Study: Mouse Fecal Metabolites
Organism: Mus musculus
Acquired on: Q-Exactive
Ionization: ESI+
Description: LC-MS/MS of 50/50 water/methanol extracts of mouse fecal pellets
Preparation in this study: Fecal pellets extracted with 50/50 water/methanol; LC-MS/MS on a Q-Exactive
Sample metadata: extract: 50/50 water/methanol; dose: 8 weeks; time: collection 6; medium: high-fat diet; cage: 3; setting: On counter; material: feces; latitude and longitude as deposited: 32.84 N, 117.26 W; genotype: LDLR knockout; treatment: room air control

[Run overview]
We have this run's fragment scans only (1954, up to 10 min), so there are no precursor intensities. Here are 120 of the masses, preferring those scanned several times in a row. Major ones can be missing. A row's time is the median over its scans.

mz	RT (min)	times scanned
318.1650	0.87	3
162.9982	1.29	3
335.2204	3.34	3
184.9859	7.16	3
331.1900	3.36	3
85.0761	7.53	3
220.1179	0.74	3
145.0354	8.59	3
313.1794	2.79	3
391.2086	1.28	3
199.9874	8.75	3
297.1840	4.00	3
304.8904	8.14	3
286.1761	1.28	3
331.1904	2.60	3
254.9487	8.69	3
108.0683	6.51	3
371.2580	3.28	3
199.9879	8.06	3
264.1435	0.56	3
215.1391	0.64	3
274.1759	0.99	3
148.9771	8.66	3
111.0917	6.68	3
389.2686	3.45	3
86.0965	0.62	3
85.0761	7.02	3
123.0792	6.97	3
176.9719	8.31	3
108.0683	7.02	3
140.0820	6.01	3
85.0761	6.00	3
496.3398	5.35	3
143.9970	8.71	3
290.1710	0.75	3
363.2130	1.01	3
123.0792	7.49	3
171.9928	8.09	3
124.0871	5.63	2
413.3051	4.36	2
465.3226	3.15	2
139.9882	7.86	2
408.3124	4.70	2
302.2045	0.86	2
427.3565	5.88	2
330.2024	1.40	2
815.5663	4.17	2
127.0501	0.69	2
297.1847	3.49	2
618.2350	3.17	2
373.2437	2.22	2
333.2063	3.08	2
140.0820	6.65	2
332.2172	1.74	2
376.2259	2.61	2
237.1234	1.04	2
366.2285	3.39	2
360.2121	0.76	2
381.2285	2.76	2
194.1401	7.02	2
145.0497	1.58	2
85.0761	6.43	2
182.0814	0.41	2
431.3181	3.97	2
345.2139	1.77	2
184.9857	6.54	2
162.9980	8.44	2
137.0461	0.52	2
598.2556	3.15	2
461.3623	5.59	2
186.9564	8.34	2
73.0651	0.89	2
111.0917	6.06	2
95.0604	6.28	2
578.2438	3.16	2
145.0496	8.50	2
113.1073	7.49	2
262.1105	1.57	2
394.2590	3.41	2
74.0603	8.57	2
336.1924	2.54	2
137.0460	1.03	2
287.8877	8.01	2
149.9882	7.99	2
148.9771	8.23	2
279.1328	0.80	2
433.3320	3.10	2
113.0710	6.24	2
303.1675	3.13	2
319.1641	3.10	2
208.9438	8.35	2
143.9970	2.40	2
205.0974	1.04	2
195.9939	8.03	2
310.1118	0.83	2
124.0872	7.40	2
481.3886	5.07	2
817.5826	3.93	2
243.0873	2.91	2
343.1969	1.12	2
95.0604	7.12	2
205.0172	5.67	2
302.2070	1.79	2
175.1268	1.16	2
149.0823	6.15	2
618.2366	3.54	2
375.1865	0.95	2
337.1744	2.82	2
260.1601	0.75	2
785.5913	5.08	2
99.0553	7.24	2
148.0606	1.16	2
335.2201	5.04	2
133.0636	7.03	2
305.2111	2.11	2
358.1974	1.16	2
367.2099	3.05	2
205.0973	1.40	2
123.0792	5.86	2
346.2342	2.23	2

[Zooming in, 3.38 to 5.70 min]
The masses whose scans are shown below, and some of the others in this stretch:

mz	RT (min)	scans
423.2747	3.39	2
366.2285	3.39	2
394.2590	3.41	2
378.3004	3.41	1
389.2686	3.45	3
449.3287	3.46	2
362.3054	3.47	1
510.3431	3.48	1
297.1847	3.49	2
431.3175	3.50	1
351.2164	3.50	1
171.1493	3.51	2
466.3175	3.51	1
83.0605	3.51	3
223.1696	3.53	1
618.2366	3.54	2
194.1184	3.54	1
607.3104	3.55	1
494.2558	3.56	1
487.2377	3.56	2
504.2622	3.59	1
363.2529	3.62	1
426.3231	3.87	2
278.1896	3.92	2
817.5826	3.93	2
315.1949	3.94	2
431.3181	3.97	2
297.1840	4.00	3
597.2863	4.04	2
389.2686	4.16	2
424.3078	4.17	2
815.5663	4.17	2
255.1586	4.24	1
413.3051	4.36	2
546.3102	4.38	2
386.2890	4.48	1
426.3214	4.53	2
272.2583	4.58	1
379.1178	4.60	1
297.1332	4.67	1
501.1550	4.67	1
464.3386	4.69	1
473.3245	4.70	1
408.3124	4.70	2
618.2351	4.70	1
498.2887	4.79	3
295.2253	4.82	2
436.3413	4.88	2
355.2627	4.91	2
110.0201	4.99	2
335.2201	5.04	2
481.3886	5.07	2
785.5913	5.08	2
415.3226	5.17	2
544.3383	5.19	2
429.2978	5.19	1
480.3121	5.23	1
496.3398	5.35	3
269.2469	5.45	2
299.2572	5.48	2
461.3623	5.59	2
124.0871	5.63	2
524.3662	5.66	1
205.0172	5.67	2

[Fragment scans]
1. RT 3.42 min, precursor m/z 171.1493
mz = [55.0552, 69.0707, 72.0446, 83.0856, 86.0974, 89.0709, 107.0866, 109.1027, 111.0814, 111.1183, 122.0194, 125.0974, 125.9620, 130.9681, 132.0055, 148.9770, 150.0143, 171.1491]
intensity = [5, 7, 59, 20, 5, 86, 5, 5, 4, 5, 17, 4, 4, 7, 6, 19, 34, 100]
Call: Tentatively 3-Cyclohexyl-1,1-dimethylurea, CN(C)C(=O)NC1CCCCC1 (C9H18N2O, [M+H]+).
Peaks:
55.0552: C4H7+ (loss of C5H12N2O)
69.0707: C5H9+ (loss of C4H10N2O)
72.0446: C3H6NO+ (loss of C6H13N)
83.0856: C6H11+ (loss of C3H8N2O)
86.0974: C5H12N+ (loss of C4H7NO)
89.0709: C3H9N2O+ (loss of C6H10)
107.0866: C8H11+
111.0814: C7H11O+ (loss of C2H8N2)
171.1491: C9H19N2O+ precursor
Ranked candidates for C9H18N2O [M+H]+:
0.62 3-Cyclohexyl-1,1-dimethylurea, CN(C)C(=O)NC1CCCCC1
0.38 not listed

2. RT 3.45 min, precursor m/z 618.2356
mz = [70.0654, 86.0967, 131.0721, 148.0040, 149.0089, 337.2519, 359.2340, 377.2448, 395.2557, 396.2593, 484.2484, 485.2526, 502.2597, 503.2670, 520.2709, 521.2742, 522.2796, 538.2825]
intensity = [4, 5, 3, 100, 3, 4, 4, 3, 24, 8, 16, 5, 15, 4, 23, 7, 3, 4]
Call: Tentatively 3-Sulfocholyltaurine, CC(CCC(=O)NCCS(=O)(=O)O)C1CCC2C3C(O)CC4CC(OS(=O)(=O)O)CCC4(C)C3CC(O)C12C or a related isomer (C26H45NO10S2, [M+Na]+).
Peaks:
86.0967: C5H12N+
520.2709: C26H43NNaO6S+ (loss of H2O4S)
Ranked candidates for C26H45NO10S2 [M+Na]+:
0.14 3-Sulfocholyltaurine, CC(CCC(=O)NCCS(=O)(=O)O)C1CCC2C3C(O)CC4CC(OS(=O)(=O)O)CCC4(C)C3CC(O)C12C
0.09 CC(CCC(=O)NCCS(=O)(=O)O)C1CCC2C3C(OS(=O)(=O)O)CC4CC(O)CCC4(C)C3CC(O)C12C
0.07 CC(CCC(=O)NCCS(=O)(=O)O)C1CCC2C3C(OS(=O)(=O)O)C(O)C4CC(O)CCC4(C)C3CCC12C
0.70 not listed

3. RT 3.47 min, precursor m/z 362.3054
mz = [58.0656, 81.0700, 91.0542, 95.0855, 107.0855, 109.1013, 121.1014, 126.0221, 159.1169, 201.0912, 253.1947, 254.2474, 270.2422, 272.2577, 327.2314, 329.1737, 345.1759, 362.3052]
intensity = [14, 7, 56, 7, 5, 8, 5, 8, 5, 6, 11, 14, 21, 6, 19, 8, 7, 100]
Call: Tentatively C[N+](C)(CCCCCCCCCCCCCC(=O)O)Cc1ccccc1 or a related isomer (C23H40NO2, [M]+).
Peaks:
58.0656: C3H8N+
81.0700: C6H9+
91.0542: C7H7+
95.0855: C7H11+
107.0855: C8H11+
109.1013: C8H13+
121.1014: C9H13+
159.1169: C12H15+
254.2474: C16H32NO+ (loss of C7H8O)
270.2422: C16H32NO2+ (loss of C7H8)
272.2577: C16H34NO2+ (loss of C7H6)
362.3052: C23H40NO2+ precursor
Ranked candidates for C23H40NO2 [M]+:
0.41 C[N+](C)(CCCCCCCCCCCCCC(=O)O)Cc1ccccc1
0.59 not listed

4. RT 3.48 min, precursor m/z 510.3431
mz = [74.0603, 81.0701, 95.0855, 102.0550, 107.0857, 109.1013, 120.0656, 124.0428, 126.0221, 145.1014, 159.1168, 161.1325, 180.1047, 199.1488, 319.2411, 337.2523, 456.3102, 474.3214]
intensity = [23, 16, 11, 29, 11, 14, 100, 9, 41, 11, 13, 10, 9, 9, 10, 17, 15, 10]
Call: Ion C28H48NO7+, likely [M+H]+ of C28H47NO7; structure open. Likely class: Steroids and steroid derivatives.
Peaks:
74.0603: C3H8NO+
81.0701: C6H9+
95.0855: C7H11+
102.0550: C4H8NO2+
107.0857: C8H11+
109.1013: C8H13+
120.0656: C4H10NO3+
145.1014: C11H13+
159.1168: C12H15+
161.1325: C12H17+
199.1488: C15H19+
456.3102: C28H42NO4+ (loss of 3 H2O)
474.3214: C28H44NO5+ (loss of 2 H2O)
Ranked candidates for C28H47NO7 [M+H]+:
0.08 Thr-bMCA, CC(O)C(NC(=O)CCC(C)C1CCC2C3C(O)C(O)C4CC(O)CCC4(C)C3CCC12C)C(=O)O (in silico)
0.05 Thr-CA, CC(O)C(NC(=O)CCC(C)C1CCC2C3C(O)CC4CC(O)CCC4(C)C3CC(O)C12C)C(=O)O
0.87 not listed

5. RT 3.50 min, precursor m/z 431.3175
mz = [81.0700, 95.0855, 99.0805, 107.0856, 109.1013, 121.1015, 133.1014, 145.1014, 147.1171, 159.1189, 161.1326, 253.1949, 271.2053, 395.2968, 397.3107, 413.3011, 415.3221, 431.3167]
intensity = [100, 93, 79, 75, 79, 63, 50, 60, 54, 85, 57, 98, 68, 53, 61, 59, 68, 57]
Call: Precursor loses 2 H2O to 395.2968. Fragments with one fitting formula: 161.1326 C12H17+, 147.1171 C11H15+, 145.1014 C11H13+, 133.1014 C10H13+, 121.1015 C9H13+, 109.1013 C8H13+, 107.0856 C8H11+, 95.0855 C7H11+, 81.0700 C6H9+.

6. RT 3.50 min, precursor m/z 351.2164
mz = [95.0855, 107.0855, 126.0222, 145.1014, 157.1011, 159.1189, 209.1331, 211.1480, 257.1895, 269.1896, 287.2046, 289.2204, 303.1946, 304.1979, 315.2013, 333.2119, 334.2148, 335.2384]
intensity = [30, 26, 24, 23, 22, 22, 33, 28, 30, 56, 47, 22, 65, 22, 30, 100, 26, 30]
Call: Fragments with one fitting formula: 157.1011 C12H13+, 145.1014 C11H13+, 107.0855 C8H11+, 95.0855 C7H11+.

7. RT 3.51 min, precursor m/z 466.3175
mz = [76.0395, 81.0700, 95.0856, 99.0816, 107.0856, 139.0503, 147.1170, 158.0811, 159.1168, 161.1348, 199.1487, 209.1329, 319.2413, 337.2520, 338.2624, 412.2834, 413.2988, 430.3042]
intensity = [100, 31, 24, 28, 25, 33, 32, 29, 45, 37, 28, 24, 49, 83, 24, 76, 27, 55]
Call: Likely glycohyocholic acid, CC(CCC(=O)NCC(=O)O)C1CCC2C3C(O)C(O)C4CC(O)CCC4(C)C3CCC12C or a close isomer (C26H43NO6, [M+H]+). Likely class: Steroids and steroid derivatives.
Peaks:
76.0395: C2H6NO2+
81.0700: C6H9+
95.0856: C7H11+
99.0816: C6H11O+
107.0856: C8H11+
147.1170: C11H15+
158.0811: C7H12NO3+
159.1168: C12H15+
199.1487: C15H19+
209.1329: C16H17+
319.2413: C24H31+
337.2520: C24H33O+
338.2624: C24H34O+•
412.2834: C26H38NO3+ (loss of 3 H2O)

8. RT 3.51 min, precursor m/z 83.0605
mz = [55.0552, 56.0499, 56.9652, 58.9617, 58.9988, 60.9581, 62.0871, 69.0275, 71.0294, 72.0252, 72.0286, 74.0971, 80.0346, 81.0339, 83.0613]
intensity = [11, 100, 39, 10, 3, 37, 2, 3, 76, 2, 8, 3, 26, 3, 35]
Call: Composition C4H7N2+; not identified further. This scan alone may not settle the call. Some main peaks are unassigned, so the spectrum may be mixed.

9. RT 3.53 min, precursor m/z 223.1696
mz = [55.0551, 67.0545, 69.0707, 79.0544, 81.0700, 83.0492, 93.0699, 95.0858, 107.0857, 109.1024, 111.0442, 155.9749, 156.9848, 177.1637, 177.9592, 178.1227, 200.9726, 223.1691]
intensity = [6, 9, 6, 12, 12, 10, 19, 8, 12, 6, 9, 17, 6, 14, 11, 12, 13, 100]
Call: Ion C14H23O2+, likely [M+H]+ of C14H22O2; structure open.
Peaks:
55.0551: C4H7+ (loss of C10H16O2)
67.0545: C5H7+ (loss of C9H16O2)
69.0707: C5H9+ (loss of C9H14O2)
79.0544: C6H7+ (loss of C8H16O2)
81.0700: C6H9+ (loss of C8H14O2)
83.0492: C5H7O+ (loss of C9H16O)
93.0699: C7H9+ (loss of C7H14O2)
95.0858: C7H11+ (loss of C7H12O2)
107.0857: C8H11+ (loss of C6H12O2)
111.0442: C6H7O2+ (loss of C8H16)
177.1637: C13H21+ (loss of CH2O2)
223.1691: C14H23O2+ precursor

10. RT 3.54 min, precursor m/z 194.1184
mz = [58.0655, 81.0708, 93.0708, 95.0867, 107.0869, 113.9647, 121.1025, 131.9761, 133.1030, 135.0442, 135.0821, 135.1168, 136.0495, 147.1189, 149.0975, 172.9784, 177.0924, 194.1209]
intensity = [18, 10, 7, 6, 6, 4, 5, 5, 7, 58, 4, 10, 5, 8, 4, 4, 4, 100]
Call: Precursor loses C3H9N to 135.0442. Fragments with one fitting formula: 135.1168 C10H15+, 95.0867 C7H11+, 93.0708 C7H9+, 81.0708 C6H9+, 58.0655 C3H8N+. Candidate ion formulas, none certain: C11H16NO2+ 0.27.

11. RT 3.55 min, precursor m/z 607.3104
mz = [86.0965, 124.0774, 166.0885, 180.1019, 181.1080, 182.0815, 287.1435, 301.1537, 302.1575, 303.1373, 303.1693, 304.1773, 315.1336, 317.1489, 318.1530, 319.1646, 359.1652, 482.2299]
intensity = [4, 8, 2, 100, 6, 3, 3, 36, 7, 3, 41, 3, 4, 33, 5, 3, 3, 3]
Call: Ion C33H43N4O7+, likely [M+H]+ of C33H42N4O7; structure open. Likely class: Tetrapyrroles and derivatives.
Peaks:
86.0965: C5H12N+
180.1019: C10H14NO2+
301.1537: C17H21N2O3+
303.1693: C17H23N2O3+
317.1489: C17H21N2O4+

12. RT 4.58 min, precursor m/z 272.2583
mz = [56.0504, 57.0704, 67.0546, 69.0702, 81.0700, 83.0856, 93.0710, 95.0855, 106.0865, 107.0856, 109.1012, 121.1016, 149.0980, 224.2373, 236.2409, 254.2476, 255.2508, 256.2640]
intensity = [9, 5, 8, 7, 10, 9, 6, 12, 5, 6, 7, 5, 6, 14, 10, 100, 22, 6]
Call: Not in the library, but it fragments like SPB 17:1;O2 offset by -14.0157 = -CH2. Likely C16H33NO2, observed as [M+H]+. Treat the relationship as a lead only.
Peaks:
56.0504: C3H6N+
57.0704: C4H9+
67.0546: C5H7+
69.0702: C5H9+
81.0700: C6H9+
83.0856: C6H11+ (loss of C10H23NO2)
93.0710: C7H9+
95.0855: C7H11+
107.0856: C8H11+
109.1012: C8H13+
121.1016: C9H13+
224.2373: C15H30N+ (loss of CH4O2)
254.2476: C16H32NO+ (loss of H2O)

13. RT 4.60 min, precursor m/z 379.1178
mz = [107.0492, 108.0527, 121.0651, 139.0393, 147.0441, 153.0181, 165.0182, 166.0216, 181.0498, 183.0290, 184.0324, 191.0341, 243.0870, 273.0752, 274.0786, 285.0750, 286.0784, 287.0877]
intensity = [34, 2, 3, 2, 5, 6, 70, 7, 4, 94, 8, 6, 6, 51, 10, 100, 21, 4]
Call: Ion C22H19O6+, likely [M+H]+ of C22H18O6; structure open. Likely class: Diarylheptanoids.
Peaks:
107.0492: C7H7O+
147.0441: C9H7O2+
153.0181: C7H5O4+
165.0182: C8H5O4+
181.0498: C9H9O4+ (loss of C13H10O2)
183.0290: C8H7O5+ (loss of C14H12O)
191.0341: C10H7O4+ (loss of C12H12O2)
273.0752: C15H13O5+ (loss of C7H6O)
285.0750: C16H13O5+ (loss of C6H6O)
Ranked candidates for C22H18O6 [M+H]+:
0.13 Phelligrin A, O=C1CC(c2ccc(O)cc2)Oc2cc(O)c(Cc3ccccc3O)c(O)c21
0.04 O=C1CC(c2ccc(O)cc2)Oc2c(Cc3ccccc3O)c(O)cc(O)c21 (in silico)
0.83 not listed

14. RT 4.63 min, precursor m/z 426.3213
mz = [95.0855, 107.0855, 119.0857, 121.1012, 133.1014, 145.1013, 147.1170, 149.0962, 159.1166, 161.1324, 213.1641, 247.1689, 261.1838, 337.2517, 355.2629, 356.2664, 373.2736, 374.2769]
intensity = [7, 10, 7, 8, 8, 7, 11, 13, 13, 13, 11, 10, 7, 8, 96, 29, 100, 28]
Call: Putatively cholic acid (C24H40O5, [M+NH4]+): CC(CCC(=O)O)C1CCC2C3C(O)CC4CC(O)CCC4(C)C3CC(O)C12C. Belongs to Lipids and lipid-like molecules / Steroids and steroid derivatives.
Peaks:
95.0855: C7H11+
107.0855: C8H11+
119.0857: C9H11+
121.1012: C9H13+
133.1014: C10H13+
145.1013: C11H13+
147.1170: C11H15+
159.1166: C12H15+
161.1324: C12H17+
213.1641: C16H21+
337.2517: C24H33O+
355.2629: C24H35O2+
373.2736: C24H37O3+ (loss of 2 H2O + NH3)

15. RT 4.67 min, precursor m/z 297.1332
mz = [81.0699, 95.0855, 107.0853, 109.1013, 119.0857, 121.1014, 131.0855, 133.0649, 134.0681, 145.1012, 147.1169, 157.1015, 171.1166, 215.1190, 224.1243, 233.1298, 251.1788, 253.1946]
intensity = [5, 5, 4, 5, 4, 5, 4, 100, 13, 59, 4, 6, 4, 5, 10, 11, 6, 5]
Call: Composition C15H21O6+; not identified further.
Peaks:
81.0699: C6H9+
95.0855: C7H11+
107.0853: C8H11+ (loss of C7H10O6)
109.1013: C8H13+ (loss of C7H8O6)
121.1014: C9H13+ (loss of C6H8O6)
131.0855: C10H11+ (loss of C5H10O6)
133.0649: C9H9O+ (loss of C6H12O5)
145.1012: C11H13+ (loss of C4H8O6)
157.1015: C12H13+ (loss of C3H8O6)
171.1166: C13H15+ (loss of C2H6O6)

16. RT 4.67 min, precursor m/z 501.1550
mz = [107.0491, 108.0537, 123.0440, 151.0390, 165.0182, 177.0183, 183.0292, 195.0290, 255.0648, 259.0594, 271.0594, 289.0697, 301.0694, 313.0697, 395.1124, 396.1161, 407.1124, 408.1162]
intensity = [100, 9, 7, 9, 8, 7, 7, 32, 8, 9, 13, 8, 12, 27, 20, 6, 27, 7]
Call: Ion C29H25O8+, likely [M+H]+ of C29H24O8; structure open. Likely class: Diarylheptanoids.
Peaks:
107.0491: C7H7O+
123.0440: C7H7O2+
151.0390: C8H7O3+
165.0182: C8H5O4+
177.0183: C9H5O4+
183.0292: C8H7O5+
195.0290: C9H7O5+
255.0648: C15H11O4+
259.0594: C14H11O5+
271.0594: C15H11O5+
289.0697: C15H13O6+
301.0694: C16H13O6+
313.0697: C17H13O6+ (loss of C12H12O2)
395.1124: C22H19O7+ (loss of C7H6O)
407.1124: C23H19O7+ (loss of C6H6O)
Ranked candidates for C29H24O8 [M+H]+:
0.13 gericudranin D, O=C1c2c(O)c(Cc3ccc(O)cc3)c(O)c(Cc3ccc(O)cc3)c2OC(c2ccc(O)cc2)C1O
0.87 not listed

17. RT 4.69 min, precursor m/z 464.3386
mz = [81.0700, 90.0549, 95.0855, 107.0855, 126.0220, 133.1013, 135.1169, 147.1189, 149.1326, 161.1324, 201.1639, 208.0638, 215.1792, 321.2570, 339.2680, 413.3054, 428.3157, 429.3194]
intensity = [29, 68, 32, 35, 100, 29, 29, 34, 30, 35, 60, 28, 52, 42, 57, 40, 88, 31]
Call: [M+H]+ of Alanine conjugated chenodeoxycholic acid (C27H45NO5); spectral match. CC(NC(=O)CCC(C)C1CCC2C3C(O)CC4CC(O)CCC4(C)C3CCC12C)C(=O)O.
Peaks:
81.0700: C6H9+
90.0549: C3H8NO2+
95.0855: C7H11+
107.0855: C8H11+
133.1013: C10H13+
135.1169: C10H15+
149.1326: C11H17+
161.1324: C12H17+
201.1639: C15H21+
215.1792: C16H23+
321.2570: C24H33+
339.2680: C24H35O+
428.3157: C27H42NO3+ (loss of 2 H2O)

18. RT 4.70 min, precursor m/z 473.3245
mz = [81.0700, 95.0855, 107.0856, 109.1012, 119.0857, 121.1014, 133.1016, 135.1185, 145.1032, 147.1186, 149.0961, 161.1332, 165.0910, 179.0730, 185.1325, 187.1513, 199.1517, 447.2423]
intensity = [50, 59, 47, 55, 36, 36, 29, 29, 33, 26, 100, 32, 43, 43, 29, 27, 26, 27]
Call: Ion C29H45O5+, likely [M+H]+ of C29H44O5; structure open.
Peaks:
81.0700: C6H9+
95.0855: C7H11+
107.0856: C8H11+
109.1012: C8H13+
119.0857: C9H11+
121.1014: C9H13+
133.1016: C10H13+
149.0961: C10H13O+
161.1332: C12H17+
165.0910: C10H13O2+
185.1325: C14H17+

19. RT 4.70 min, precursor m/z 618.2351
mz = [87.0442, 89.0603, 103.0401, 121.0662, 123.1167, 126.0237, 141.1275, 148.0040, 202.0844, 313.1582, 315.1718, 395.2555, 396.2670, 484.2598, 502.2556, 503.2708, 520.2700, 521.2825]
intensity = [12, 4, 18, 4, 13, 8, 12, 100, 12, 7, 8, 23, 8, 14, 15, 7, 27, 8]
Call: Ion C26H45NNaO10S2+, likely [M+Na]+ of C26H45NO10S2; structure open. Likely class: Steroids and steroid derivatives.
Peaks:
87.0442: C4H7O2+
103.0401: C4H7O3+
123.1167: C9H15+
141.1275: C9H17O+
202.0844: C10H13NNaO2+
484.2598: C21H42NO9S+ (loss of C5H3NaOS)
520.2700: C26H43NNaO6S+ (loss of H2O4S)

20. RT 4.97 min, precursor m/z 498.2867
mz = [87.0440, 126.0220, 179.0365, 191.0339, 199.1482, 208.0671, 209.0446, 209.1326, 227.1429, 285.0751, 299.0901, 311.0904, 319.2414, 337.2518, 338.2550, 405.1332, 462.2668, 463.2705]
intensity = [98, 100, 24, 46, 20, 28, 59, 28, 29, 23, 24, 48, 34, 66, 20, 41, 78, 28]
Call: [M+H-H2O]+ of C26H45NO7S: Taurocholic acid, CC(CCC(=O)NCCS(=O)(=O)O)C1CCC2C3C(O)CC4CC(O)CCC4(C)C3CC(O)C12C, or an isomer much like it. Likely class: Steroids and steroid derivatives.
Peaks:
87.0440: C4H7O2+
126.0220: C2H8NO3S+
191.0339: C10H7O4+
199.1482: C15H19+
209.0446: C10H9O5+
209.1326: C16H17+
227.1429: C16H19O+
319.2414: C24H31+
337.2518: C24H33O+
462.2668: C26H40NO4S+ (loss of 2 H2O)
Ranked candidates:
0.48 Taurocholic acid, CC(CCC(=O)NCCS(=O)(=O)O)C1CCC2C3C(O)CC4CC(O)CCC4(C)C3CC(O)C12C as [M+H-H2O]+
0.05 CC(CCC(=O)NCCS(=O)(=O)O)C1CCC2C3(O)CCC4CC(O)CCC4(C)C3CC(O)C12C as [M+H-H2O]+
0.03 CC(CCC(=O)NCCS(=O)(=O)O)C1CCC2C3=CCC4CC(O)CCC4(C)C3CC(O)C21C as [M+H]+ (in silico)
0.44 not listed

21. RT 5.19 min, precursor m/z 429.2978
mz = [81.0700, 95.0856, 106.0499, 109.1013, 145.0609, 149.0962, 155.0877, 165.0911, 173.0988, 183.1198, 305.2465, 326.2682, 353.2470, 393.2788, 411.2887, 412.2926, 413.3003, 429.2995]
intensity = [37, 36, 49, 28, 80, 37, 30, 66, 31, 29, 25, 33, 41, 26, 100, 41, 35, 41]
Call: Composition C25H42NaO4+; not identified further. This ion alone may not settle the call.
Peaks:
81.0700: C6H9+
95.0856: C7H11+
109.1013: C8H13+
149.0962: C10H13O+
165.0911: C10H13O2+
411.2887: C25H40NaO3+ (loss of H2O)
429.2995: C25H42NaO4+ precursor

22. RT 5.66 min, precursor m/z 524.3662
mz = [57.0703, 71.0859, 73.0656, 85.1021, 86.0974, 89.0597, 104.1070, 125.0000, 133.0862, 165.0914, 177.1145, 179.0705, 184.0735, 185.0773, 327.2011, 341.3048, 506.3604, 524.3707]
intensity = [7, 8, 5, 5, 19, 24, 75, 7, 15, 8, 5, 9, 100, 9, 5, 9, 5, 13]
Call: Composition C26H55NO7P+; not identified further. Likely class: Glycerophospholipids.
Peaks:
57.0703: C4H9+
71.0859: C5H11+
73.0656: C4H9O+
85.1021: C6H13+
86.0974: C5H12N+
104.1070: C5H14NO+
125.0000: C2H6O4P+
165.0914: C10H13O2+
179.0705: C10H11O3+
184.0735: C5H15NO4P+
341.3048: C21H41O3+ (loss of C5H14NO4P)
506.3604: C26H53NO6P+ (loss of H2O)
524.3707: C26H55NO7P+ precursor

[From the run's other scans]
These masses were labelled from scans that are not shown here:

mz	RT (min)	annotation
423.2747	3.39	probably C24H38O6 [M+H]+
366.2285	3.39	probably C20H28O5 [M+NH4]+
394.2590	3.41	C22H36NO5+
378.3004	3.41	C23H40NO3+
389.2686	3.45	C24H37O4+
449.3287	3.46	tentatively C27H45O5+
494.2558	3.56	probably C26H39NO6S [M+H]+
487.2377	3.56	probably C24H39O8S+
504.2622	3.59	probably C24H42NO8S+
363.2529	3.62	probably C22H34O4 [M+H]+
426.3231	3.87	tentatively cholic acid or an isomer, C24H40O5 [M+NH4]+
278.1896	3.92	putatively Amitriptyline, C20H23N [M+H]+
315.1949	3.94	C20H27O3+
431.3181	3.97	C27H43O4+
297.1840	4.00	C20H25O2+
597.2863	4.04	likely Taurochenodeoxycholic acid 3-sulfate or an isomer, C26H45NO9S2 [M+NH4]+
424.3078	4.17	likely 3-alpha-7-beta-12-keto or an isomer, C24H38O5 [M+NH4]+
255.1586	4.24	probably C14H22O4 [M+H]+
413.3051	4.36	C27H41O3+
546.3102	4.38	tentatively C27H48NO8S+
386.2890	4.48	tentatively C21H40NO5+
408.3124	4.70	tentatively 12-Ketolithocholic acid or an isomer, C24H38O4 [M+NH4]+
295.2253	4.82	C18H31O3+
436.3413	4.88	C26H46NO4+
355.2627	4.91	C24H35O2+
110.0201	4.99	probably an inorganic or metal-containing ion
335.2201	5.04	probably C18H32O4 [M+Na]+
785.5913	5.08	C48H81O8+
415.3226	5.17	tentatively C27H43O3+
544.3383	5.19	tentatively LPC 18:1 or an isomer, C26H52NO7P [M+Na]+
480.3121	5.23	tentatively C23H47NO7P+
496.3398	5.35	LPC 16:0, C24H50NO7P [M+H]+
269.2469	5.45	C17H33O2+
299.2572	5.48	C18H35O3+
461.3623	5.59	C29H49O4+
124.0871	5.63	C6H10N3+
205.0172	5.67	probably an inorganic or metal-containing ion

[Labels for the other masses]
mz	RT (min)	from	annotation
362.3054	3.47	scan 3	tentatively C[N+](C)(CCCCCCCCCCCCCC(=O)O)Cc1ccccc1 or an isomer, C23H40NO2 [M]+
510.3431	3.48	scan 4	probably C28H47NO7 [M+H]+
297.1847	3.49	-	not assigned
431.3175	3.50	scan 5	not assigned
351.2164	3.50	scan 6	not assigned
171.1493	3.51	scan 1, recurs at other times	tentatively 3-Cyclohexyl-1,1-dimethylurea, C9H18N2O [M+H]+ (perhaps background, or a peak's tail)
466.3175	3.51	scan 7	likely glycohyocholic acid or an isomer, C26H43NO6 [M+H]+
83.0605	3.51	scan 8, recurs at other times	probably C4H7N2+ (the spectrum may be mixed) (perhaps background, or a peak's tail)
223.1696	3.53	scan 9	probably C14H22O2 [M+H]+
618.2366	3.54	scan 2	tentatively 3-Sulfocholyltaurine or an isomer, C26H45NO10S2 [M+Na]+
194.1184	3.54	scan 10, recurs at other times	not assigned (perhaps background, or a peak's tail)
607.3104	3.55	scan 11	probably C33H42N4O7 [M+H]+
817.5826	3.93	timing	probably [2M+H]+ of the molecule that gives 426.3231 (tentatively cholic acid or an isomer)
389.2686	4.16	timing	probably [M+H-H2O]+ of the molecule that gives 424.3078 (likely 3-alpha-7-beta-12-keto or an isomer)
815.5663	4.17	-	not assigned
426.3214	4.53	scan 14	putatively cholic acid, C24H40O5 [M+NH4]+
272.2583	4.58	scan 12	probably C16H33NO2 [M+H]+
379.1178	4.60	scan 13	probably C22H18O6 [M+H]+
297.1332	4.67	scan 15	C15H21O6+
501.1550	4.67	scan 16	probably C29H24O8 [M+H]+
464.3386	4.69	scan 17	putatively Alanine conjugated chenodeoxycholic acid, C27H45NO5 [M+H]+
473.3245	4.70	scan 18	probably C29H44O5 [M+H]+
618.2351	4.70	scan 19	probably C26H45NO10S2 [M+Na]+
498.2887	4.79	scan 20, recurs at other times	Taurocholic acid or an isomer, C26H45NO7S [M+H-H2O]+ (perhaps background, or a peak's tail)
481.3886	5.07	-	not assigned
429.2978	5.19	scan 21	probably C25H42NaO4+
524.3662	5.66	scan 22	C26H55NO7P+

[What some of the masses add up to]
- At 3.87 min, 2 masses probably come from one molecule, tentatively cholic acid or an isomer (C24H40O5): 426.3231 [M+NH4]+ and 817.5826 [2M+H]+.
- At 4.17 min, 2 masses probably come from one molecule, likely 3-alpha-7-beta-12-keto or an isomer (C24H38O5): 424.3078 [M+NH4]+ and 389.2686 [M+H-H2O]+.